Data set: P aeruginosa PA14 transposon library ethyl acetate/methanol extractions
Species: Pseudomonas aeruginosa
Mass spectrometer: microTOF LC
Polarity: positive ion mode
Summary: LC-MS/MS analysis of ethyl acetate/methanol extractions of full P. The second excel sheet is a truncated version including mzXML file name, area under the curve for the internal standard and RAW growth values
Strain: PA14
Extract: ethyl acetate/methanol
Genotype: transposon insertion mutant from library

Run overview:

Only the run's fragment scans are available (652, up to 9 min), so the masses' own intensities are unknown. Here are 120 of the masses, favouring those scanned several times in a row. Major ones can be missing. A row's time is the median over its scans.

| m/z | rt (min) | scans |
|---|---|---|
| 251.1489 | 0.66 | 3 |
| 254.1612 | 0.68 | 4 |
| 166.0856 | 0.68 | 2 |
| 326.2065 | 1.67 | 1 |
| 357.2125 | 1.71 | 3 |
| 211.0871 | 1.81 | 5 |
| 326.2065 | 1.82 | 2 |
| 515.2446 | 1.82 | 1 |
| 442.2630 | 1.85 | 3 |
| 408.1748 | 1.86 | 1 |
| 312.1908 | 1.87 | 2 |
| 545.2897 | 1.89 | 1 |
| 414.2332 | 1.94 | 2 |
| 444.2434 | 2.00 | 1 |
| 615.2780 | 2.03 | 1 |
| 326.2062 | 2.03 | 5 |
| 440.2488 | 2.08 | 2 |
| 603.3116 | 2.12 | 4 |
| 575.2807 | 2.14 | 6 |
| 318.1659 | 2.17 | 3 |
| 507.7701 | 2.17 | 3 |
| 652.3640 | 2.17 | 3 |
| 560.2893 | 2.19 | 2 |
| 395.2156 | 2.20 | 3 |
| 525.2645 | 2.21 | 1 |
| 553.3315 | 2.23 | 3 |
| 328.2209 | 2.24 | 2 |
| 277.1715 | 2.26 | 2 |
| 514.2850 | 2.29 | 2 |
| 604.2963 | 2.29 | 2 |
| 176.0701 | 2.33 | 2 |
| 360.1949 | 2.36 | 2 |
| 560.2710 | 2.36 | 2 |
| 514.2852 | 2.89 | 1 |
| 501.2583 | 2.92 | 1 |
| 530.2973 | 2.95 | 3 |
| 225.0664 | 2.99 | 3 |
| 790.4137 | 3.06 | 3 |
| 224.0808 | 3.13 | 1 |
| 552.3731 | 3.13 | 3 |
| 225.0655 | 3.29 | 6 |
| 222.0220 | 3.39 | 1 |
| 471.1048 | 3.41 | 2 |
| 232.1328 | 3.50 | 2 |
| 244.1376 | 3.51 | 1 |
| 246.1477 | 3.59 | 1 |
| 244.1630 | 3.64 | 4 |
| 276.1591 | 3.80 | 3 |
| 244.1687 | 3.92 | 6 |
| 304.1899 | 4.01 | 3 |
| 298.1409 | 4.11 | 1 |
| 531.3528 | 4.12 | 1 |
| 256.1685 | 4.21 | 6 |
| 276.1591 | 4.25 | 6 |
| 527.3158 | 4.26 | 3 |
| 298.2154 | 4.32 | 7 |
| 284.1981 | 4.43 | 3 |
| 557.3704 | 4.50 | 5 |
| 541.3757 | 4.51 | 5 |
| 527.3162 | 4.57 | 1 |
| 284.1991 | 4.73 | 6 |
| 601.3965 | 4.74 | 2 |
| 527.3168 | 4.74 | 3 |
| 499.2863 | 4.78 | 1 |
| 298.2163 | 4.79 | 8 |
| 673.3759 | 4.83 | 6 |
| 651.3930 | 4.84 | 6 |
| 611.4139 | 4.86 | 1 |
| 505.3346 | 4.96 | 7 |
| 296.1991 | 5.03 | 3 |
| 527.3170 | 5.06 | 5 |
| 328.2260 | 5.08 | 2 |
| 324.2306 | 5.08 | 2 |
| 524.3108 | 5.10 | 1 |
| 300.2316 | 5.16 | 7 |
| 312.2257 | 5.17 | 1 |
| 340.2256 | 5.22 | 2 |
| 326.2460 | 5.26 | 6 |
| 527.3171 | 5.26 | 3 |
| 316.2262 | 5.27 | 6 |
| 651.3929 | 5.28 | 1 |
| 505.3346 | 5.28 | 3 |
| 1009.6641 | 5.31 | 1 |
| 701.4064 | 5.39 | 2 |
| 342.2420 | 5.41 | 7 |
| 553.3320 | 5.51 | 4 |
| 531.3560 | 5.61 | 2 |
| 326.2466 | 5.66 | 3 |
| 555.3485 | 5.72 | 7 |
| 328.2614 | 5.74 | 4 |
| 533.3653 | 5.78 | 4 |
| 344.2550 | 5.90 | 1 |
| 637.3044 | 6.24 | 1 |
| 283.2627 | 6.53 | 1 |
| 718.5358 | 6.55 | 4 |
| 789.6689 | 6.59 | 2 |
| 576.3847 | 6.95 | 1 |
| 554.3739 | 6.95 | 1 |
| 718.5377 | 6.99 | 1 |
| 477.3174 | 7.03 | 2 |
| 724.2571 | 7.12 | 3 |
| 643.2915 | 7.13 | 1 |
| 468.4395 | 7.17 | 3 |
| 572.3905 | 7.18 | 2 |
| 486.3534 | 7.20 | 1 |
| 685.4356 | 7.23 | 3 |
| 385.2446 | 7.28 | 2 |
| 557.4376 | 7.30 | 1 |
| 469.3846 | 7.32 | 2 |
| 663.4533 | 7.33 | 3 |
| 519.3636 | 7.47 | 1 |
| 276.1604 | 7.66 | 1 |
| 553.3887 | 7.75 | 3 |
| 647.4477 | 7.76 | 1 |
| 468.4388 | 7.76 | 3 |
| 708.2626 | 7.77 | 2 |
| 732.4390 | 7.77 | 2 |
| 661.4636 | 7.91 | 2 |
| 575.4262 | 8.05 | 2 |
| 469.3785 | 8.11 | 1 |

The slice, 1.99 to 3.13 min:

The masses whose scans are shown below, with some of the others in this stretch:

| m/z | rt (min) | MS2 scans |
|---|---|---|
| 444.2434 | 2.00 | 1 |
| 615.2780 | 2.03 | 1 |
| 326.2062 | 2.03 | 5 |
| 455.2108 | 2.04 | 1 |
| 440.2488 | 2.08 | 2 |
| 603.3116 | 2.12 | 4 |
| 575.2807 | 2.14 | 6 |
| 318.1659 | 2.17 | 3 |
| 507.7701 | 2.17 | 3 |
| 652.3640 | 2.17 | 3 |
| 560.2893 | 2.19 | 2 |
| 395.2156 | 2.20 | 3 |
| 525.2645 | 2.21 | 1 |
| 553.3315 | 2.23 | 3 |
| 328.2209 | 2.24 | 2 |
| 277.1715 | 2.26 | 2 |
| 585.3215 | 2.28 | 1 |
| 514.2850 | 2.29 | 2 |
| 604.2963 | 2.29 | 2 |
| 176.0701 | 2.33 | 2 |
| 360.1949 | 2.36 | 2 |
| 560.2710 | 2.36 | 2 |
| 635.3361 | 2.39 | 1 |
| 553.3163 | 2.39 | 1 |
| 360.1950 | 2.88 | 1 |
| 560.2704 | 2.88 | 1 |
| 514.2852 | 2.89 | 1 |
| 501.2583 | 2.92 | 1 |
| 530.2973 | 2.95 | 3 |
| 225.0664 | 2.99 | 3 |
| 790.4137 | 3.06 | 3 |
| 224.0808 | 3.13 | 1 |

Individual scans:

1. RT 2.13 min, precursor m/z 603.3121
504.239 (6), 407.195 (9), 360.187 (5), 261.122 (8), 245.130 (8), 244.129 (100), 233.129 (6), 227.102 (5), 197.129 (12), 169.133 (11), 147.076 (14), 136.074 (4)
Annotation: [M+H]+ of C29H42N6O8; probably CC(C)C(N)C(=O)N1CCCC1C(=O)NC(Cc1ccc(O)cc1)C(=O)N1CCCC1C(=O)NC(CCC(N)=O)C(=O)O or a near isomer.
Peaks: m/z 147.076 C5H11N2O3+; m/z 169.133 C9H17N2O+; m/z 197.129 C10H17N2O2+; m/z 233.129 C13H17N2O2+; m/z 244.129 C10H18N3O4+; m/z 261.122 C14H17N2O3+; m/z 360.187 C14H26N5O6+; m/z 504.239 C25H34N3O8+ (C4H9N3 lost)

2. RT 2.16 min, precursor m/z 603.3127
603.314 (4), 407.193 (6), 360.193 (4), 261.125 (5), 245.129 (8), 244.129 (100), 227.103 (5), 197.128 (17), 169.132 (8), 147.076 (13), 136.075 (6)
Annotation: [M+H]+ of C29H42N6O8; probably CC(C)C(N)C(=O)N1CCCC1C(=O)NC(Cc1ccc(O)cc1)C(=O)N1CCCC1C(=O)NC(CCC(N)=O)C(=O)O or a near isomer. Class: Polypeptides.
Peaks: m/z 136.075 C8H10NO+; m/z 147.076 C5H11N2O3+; m/z 169.132 C9H17N2O+; m/z 197.128 C10H17N2O2+; m/z 244.129 C10H18N3O4+; m/z 603.314 C29H43N6O8+ (precursor)

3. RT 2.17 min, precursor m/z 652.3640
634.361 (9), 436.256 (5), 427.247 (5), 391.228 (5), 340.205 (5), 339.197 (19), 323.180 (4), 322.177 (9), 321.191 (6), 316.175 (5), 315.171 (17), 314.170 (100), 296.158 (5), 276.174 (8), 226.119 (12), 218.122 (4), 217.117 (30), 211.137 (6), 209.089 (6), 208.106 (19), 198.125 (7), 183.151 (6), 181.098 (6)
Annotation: C30H50N7O9+; most likely C30H49N7O9 as [M+H]+. No structure assigned.
Peaks: m/z 181.098 C9H13N2O2+; m/z 183.151 C10H19N2O+; m/z 198.125 C9H16N3O2+; m/z 209.089 C5H13N4O5+; m/z 226.119 C10H16N3O3+; m/z 276.174 C20H22N+; m/z 634.361 C30H48N7O8+ (H2O lost)
Possible structures for C30H49N7O9 [M+H]+ (probability): 13% CC(C)CC(NC(=O)C1CCCN1C(=O)C(N)CCC(N)=O)C(=O)N1CCCC1C(=O)N1CCCC1C(=O)NC(C(=O)O)C(C)O (in silico); 87% not listed

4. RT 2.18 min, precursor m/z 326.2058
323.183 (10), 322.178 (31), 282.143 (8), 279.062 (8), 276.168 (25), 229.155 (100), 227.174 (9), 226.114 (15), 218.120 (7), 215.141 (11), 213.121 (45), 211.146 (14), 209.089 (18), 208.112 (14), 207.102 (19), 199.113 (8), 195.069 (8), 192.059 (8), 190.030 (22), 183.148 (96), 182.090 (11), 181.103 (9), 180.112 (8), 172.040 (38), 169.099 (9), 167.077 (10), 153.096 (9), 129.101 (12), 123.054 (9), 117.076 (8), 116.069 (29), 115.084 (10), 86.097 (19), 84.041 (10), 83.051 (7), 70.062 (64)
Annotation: Ion formula probably C16H28N3O4+.
Peaks: m/z 83.051 C5H7O+; m/z 86.097 C5H12N+; m/z 123.054 C6H7N2O+; m/z 129.101 C6H13N2O+; m/z 169.099 C13H13+; m/z 172.040 C10H6NO2+; m/z 180.112 C9H14N3O+; m/z 181.103 C14H13+; m/z 183.148 C10H19N2O+; m/z 199.113 C14H15O+; m/z 207.102 C12H15O3+; m/z 208.112 C15H14N+; m/z 211.146 C11H19N2O2+; m/z 218.120 C13H16NO2+; m/z 227.174 C12H23N2O2+ (C4H5NO2 lost); m/z 229.155 C11H21N2O3+ (C5H7NO lost); m/z 276.168 C15H22N3O2+; m/z 282.143 C13H20N3O4+ (C3H8 lost)
Possible structures for C16H27N3O4 [M+H]+ (probability): 21% Ile-Pro-Pro, CCC(C)C(N)C(=O)N1CCCC1C(=O)N1CCCC1C(=O)O; 11% Leu-Pro-Pro, CC(C)CC(N)C(=O)N1CCCC1C(=O)N1CCCC1C(=O)O; 9% Pro-Ile-Pro, CCC(C)C(NC(=O)C1CCCN1)C(=O)N1CCCC1C(=O)O; 8% Pro-Leu-Pro, CC(C)CC(NC(=O)C1CCCN1)C(=O)N1CCCC1C(=O)O; 3% Pro-Pro-Ile, CCC(C)C(NC(=O)C1CCCN1C(=O)C1CCCN1)C(=O)O; 48% not listed

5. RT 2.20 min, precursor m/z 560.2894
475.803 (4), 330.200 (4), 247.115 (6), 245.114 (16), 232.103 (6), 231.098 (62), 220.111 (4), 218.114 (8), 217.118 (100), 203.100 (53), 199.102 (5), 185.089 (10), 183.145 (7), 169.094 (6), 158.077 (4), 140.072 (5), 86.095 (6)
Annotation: C24H42N5O10+; most likely C24H41N5O10 as [M+H]+. No structure assigned.
Peaks: m/z 86.095 C5H12N+; m/z 140.072 C7H10NO2+; m/z 199.102 C4H15N4O5+; m/z 217.118 C9H17N2O4+; m/z 218.114 C8H16N3O4+; m/z 220.111 C16H14N+; m/z 231.098 C9H15N2O5+; m/z 247.115 C11H19O6+
Possible structures for C24H41N5O10 [M+H]+ (probability): 10% CCC(C)C(NC(=O)C(CCC(=O)O)NC(=O)C(N)C(C)O)C(=O)N1CCCC1C(=O)NC(C(=O)O)C(C)O (in silico); 5% CC(C)CC(NC(=O)C(CCC(=O)O)NC(=O)C(N)C(C)O)C(=O)N1CCCC1C(=O)NC(C(=O)O)C(C)O (in silico); 85% not listed

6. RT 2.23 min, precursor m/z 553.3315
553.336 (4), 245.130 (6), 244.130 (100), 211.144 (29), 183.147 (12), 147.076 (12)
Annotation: Tentatively CC(C)CC(N)C(=O)N1CCCC1C(=O)NC(C(=O)N1CCCC1C(=O)NC(CCC(N)=O)C(=O)O)C(C)C or a related isomer (C26H44N6O7, [M+H]+).
Peaks: m/z 147.076 C5H11N2O3+; m/z 211.144 C11H19N2O2+; m/z 244.130 C10H18N3O4+; m/z 553.336 C26H45N6O7+ (precursor)

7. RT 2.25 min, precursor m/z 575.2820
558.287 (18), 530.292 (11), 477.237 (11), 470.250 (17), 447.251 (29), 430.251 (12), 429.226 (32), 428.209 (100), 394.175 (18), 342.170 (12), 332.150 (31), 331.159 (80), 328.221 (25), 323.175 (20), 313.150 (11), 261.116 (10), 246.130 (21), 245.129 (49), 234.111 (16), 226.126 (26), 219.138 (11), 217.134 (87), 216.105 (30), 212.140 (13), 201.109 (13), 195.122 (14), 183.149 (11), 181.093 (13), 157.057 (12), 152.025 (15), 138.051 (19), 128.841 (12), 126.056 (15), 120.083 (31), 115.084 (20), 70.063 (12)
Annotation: Tentatively NC(=O)CCC(NC(=O)C1CCCN1C(=O)C1CCCN1C(=O)C(N)Cc1ccccc1)C(=O)NC(CO)C(=O)O or a related isomer (C27H38N6O8, [M+H]+). Class: Polypeptides. This scan alone may not settle the call.
Peaks: m/z 126.056 C6H8NO2+; m/z 181.093 C4H13N4O4+; m/z 183.149 C10H19N2O+; m/z 201.109 C6H13N6O2+; m/z 212.140 C10H18N3O2+; m/z 217.134 C13H17N2O+; m/z 226.126 C8H20NO6+; m/z 245.129 C14H17N2O2+; m/z 323.175 C20H23N2O2+; m/z 332.150 C18H22NO5+; m/z 470.250 C22H36N3O8+; m/z 477.237 C23H33N4O7+ (C4H6N2O lost)

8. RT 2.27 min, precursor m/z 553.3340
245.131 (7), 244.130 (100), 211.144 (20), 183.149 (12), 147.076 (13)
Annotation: Tentatively CC(C)CC(N)C(=O)N1CCCC1C(=O)NC(C(=O)N1CCCC1C(=O)NC(CCC(N)=O)C(=O)O)C(C)C or a related isomer (C26H44N6O7, [M+H]+).
Peaks: m/z 147.076 C5H11N2O3+; m/z 183.149 C10H19N2O+; m/z 211.144 C11H19N2O2+; m/z 244.130 C10H18N3O4+

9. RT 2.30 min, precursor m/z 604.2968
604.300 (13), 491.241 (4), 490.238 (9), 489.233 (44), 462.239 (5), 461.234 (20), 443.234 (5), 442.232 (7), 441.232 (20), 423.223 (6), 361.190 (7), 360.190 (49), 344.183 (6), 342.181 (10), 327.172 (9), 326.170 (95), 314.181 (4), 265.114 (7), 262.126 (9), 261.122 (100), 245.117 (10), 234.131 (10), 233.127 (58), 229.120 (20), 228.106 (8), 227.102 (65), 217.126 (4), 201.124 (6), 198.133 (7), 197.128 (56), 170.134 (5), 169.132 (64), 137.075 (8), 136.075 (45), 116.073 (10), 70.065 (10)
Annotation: [M+H]+ of C29H41N5O9; probably beta-casochemotide-1, CC(C)C(NC(=O)C1CCCN1C(=O)C(N)Cc1ccc(O)cc1)C(=O)NC(CCC(=O)O)C(=O)N1CCCC1C(=O)O or a near isomer. Class: Polypeptides.
Peaks: m/z 70.065 C4H8N+; m/z 136.075 C8H10NO+; m/z 197.128 C10H17N2O2+; m/z 201.124 C9H17N2O3+; m/z 227.102 C10H15N2O4+; m/z 233.127 C13H17N2O2+; m/z 245.117 C15H17O3+; m/z 265.114 C8H17N4O6+; m/z 342.181 C19H24N3O3+; m/z 461.234 C23H33N4O6+; m/z 489.233 C24H33N4O7+; m/z 604.300 C29H42N5O9+ (precursor)

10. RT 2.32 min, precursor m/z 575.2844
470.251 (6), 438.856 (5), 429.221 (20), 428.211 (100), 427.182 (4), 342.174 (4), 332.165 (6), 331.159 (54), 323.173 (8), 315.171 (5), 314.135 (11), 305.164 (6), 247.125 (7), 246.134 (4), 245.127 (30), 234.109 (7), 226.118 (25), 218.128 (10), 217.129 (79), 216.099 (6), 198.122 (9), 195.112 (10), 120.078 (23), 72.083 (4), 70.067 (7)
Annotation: [M+H]+ of C27H38N6O8; probably NC(=O)CCC(NC(=O)C1CCCN1C(=O)C1CCCN1C(=O)C(N)Cc1ccccc1)C(=O)NC(CO)C(=O)O or a near isomer. This scan alone may not settle the call.
Peaks: m/z 70.067 C4H8N+; m/z 195.112 C10H15N2O2+; m/z 216.099 C8H14N3O4+; m/z 217.129 C8H17N4O3+; m/z 218.128 C12H16N3O+; m/z 226.118 C10H16N3O3+; m/z 234.109 C8H16N3O5+; m/z 245.127 C14H17N2O2+; m/z 247.125 C17H15N2+; m/z 314.135 C13H20N3O6+; m/z 470.251 C22H36N3O8+

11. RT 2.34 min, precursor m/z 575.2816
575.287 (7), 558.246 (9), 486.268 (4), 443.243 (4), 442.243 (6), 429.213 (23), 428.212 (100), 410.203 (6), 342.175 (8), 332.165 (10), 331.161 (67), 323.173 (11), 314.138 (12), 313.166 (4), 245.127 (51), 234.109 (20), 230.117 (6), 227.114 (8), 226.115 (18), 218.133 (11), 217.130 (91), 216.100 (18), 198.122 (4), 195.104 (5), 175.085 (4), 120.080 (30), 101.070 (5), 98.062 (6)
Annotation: [M+H]+ of C27H38N6O8; probably NC(=O)CCC(NC(=O)C1CCCN1C(=O)C1CCCN1C(=O)C(N)Cc1ccccc1)C(=O)NC(CO)C(=O)O or a near isomer. Class: Polypeptides.
Peaks: m/z 101.070 C4H9N2O+; m/z 120.080 C8H10N+; m/z 217.130 C8H17N4O3+; m/z 226.115 C5H16N5O5+; m/z 230.117 C14H16NO2+; m/z 234.109 C8H16N3O5+; m/z 486.268 C25H36N5O5+ (C2H3NO3 lost); m/z 575.287 C27H39N6O8+ (precursor)

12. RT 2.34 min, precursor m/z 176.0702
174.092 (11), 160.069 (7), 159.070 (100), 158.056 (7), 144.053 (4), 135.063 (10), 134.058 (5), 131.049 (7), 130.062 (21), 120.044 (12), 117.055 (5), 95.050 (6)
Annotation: C10H10NO2+; most likely C10H9NO2 as [M+H]+. No structure assigned. This scan alone may not settle the call.
Peaks: m/z 95.050 C6H7O+ (C4H3NO lost); m/z 120.044 C7H6NO+ (C3H4O lost); m/z 131.049 C9H7O+ (CH3NO lost)
Possible structures for C10H9NO2 [M+H]+ (probability): 41% 1-hydroxy-2-methylquinolin-4-one, Cc1cc(=O)c2ccccc2n1O; 59% not listed

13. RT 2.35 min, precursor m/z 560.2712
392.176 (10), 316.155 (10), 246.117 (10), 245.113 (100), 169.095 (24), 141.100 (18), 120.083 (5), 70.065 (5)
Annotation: [M+H]+ of C27H37N5O8; probably CC(N)C(=O)N1CCCC1C(=O)NC(Cc1ccccc1)C(=O)N1CCCC1C(=O)NC(CCC(=O)O)C(=O)O or a near isomer.
Peaks: m/z 70.065 C4H8N+; m/z 245.113 C10H17N2O5+; m/z 316.155 C18H22NO4+; m/z 392.176 C14H26N5O8+

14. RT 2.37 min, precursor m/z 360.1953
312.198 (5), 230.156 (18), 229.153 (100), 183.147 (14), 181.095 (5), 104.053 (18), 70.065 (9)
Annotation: C16H30N3O4S+; most likely C16H29N3O4S as [M+H]+. No structure assigned.
Peaks: m/z 70.065 C4H8N+; m/z 104.053 C4H10NS+; m/z 229.153 C11H21N2O3+
Possible structures for C16H29N3O4S [M+H]+ (probability): 26% Met-Pro-Ile, CCC(C)C(NC(=O)C1CCCN1C(=O)C(N)CCSC)C(=O)O; 21% Met-Pro-Leu, CSCCC(N)C(=O)N1CCCC1C(=O)NC(CC(C)C)C(=O)O; 53% not listed

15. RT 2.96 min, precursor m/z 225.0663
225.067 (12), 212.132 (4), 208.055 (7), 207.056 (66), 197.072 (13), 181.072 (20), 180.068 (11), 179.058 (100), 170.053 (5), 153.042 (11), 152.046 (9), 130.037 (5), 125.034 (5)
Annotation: Best structure, with high confidence: phenazine-1-carboxylic acid, O=C(O)c1cccc2nc3ccccc3nc12 (C13H8N2O2, [M+H]+).

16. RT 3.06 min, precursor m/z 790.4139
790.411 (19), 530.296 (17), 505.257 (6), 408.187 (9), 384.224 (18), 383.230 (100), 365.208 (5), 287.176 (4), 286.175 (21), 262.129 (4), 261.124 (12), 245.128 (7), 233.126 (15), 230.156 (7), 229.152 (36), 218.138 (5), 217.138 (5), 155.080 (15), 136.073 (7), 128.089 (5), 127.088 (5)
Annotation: Tentatively CCC(C)C(NC(=O)C1CCCN1C(=O)CNC(=O)C1CCCN1C(=O)C(Cc1ccccc1)NC(=O)C1CCCN1C(=O)C(N)Cc1ccc(O)cc1)C(=O)O or a related isomer (C41H55N7O9, [M+H]+).
Peaks: m/z 127.088 C6H11N2O+; m/z 245.128 C14H17N2O2+; m/z 261.124 C14H17N2O3+; m/z 790.411 C41H56N7O9+ (precursor)

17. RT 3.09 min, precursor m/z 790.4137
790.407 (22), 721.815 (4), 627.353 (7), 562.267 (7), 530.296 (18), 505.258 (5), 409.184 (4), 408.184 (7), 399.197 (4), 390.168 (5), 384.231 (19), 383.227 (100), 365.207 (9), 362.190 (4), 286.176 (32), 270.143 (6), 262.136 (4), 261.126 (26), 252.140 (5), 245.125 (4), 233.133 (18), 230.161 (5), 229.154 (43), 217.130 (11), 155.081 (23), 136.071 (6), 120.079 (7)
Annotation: Tentatively CCC(C)C(NC(=O)C1CCCN1C(=O)CNC(=O)C1CCCN1C(=O)C(Cc1ccccc1)NC(=O)C1CCCN1C(=O)C(N)Cc1ccc(O)cc1)C(=O)O or a related isomer (C41H55N7O9, [M+H]+).
Peaks: m/z 120.079 C8H10N+; m/z 136.071 C3H10N3O3+; m/z 155.081 C7H11N2O2+; m/z 217.130 C8H17N4O3+; m/z 229.154 C11H21N2O3+; m/z 230.161 C9H20N5O2+; m/z 245.125 C9H17N4O4+; m/z 262.136 C17H16N3+; m/z 790.407 C41H56N7O9+ (precursor)

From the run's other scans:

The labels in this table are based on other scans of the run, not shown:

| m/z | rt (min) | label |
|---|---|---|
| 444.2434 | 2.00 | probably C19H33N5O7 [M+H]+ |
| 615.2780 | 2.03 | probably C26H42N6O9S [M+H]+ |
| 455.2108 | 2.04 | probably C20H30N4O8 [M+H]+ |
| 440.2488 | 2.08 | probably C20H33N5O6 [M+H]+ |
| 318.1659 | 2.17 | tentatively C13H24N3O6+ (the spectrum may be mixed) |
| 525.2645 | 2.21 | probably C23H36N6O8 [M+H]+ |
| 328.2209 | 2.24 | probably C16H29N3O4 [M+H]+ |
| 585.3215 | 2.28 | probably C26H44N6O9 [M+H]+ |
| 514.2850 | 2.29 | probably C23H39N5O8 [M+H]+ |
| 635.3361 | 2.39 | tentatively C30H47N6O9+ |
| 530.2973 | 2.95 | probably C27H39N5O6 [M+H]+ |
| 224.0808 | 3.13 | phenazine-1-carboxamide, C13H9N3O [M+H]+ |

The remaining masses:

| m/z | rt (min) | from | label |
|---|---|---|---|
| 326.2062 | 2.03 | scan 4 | tentatively C16H28N3O4+ |
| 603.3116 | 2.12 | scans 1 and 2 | likely CC(C)C(N)C(=O)N1CCCC1C(=O)NC(Cc1ccc(O)cc1)C(=O)N1CCCC1C(=O)NC(CCC(N)=O)C(=O)O or an isomer, C29H42N6O8 [M+H]+ |
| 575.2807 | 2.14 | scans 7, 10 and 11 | likely NC(=O)CCC(NC(=O)C1CCCN1C(=O)C1CCCN1C(=O)C(N)Cc1ccccc1)C(=O)NC(CO)C(=O)O or an isomer, C27H38N6O8 [M+H]+ |
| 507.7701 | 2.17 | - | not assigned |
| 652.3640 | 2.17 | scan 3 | probably C30H49N7O9 [M+H]+ |
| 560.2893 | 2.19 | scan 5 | probably C24H41N5O10 [M+H]+ |
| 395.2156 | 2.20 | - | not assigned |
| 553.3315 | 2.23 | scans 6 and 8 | tentatively CC(C)CC(N)C(=O)N1CCCC1C(=O)NC(C(=O)N1CCCC1C(=O)NC(CCC(N)=O)C(=O)O)C(C)C or an isomer, C26H44N6O7 [M+H]+ |
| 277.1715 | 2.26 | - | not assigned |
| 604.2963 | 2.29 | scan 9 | likely beta-casochemotide-1 or an isomer, C29H41N5O9 [M+H]+ |
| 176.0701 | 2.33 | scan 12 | probably C10H9NO2 [M+H]+ |
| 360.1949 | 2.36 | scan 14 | probably C16H29N3O4S [M+H]+ |
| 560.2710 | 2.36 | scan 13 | likely CC(N)C(=O)N1CCCC1C(=O)NC(Cc1ccccc1)C(=O)N1CCCC1C(=O)NC(CCC(=O)O)C(=O)O or an isomer, C27H37N5O8 [M+H]+ |
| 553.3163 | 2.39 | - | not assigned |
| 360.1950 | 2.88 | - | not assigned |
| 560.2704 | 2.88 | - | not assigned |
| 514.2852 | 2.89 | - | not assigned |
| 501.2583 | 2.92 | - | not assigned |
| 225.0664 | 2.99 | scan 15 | likely phenazine-1-carboxylic acid, C13H8N2O2 [M+H]+ |
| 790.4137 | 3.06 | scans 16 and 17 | tentatively CCC(C)C(NC(=O)C1CCCN1C(=O)CNC(=O)C1CCCN1C(=O)C(Cc1ccccc1)NC(=O)C1CCCN1C(=O)C(N)Cc1ccc(O)cc1)C(=O)O or an isomer, C41H55N7O9 [M+H]+ |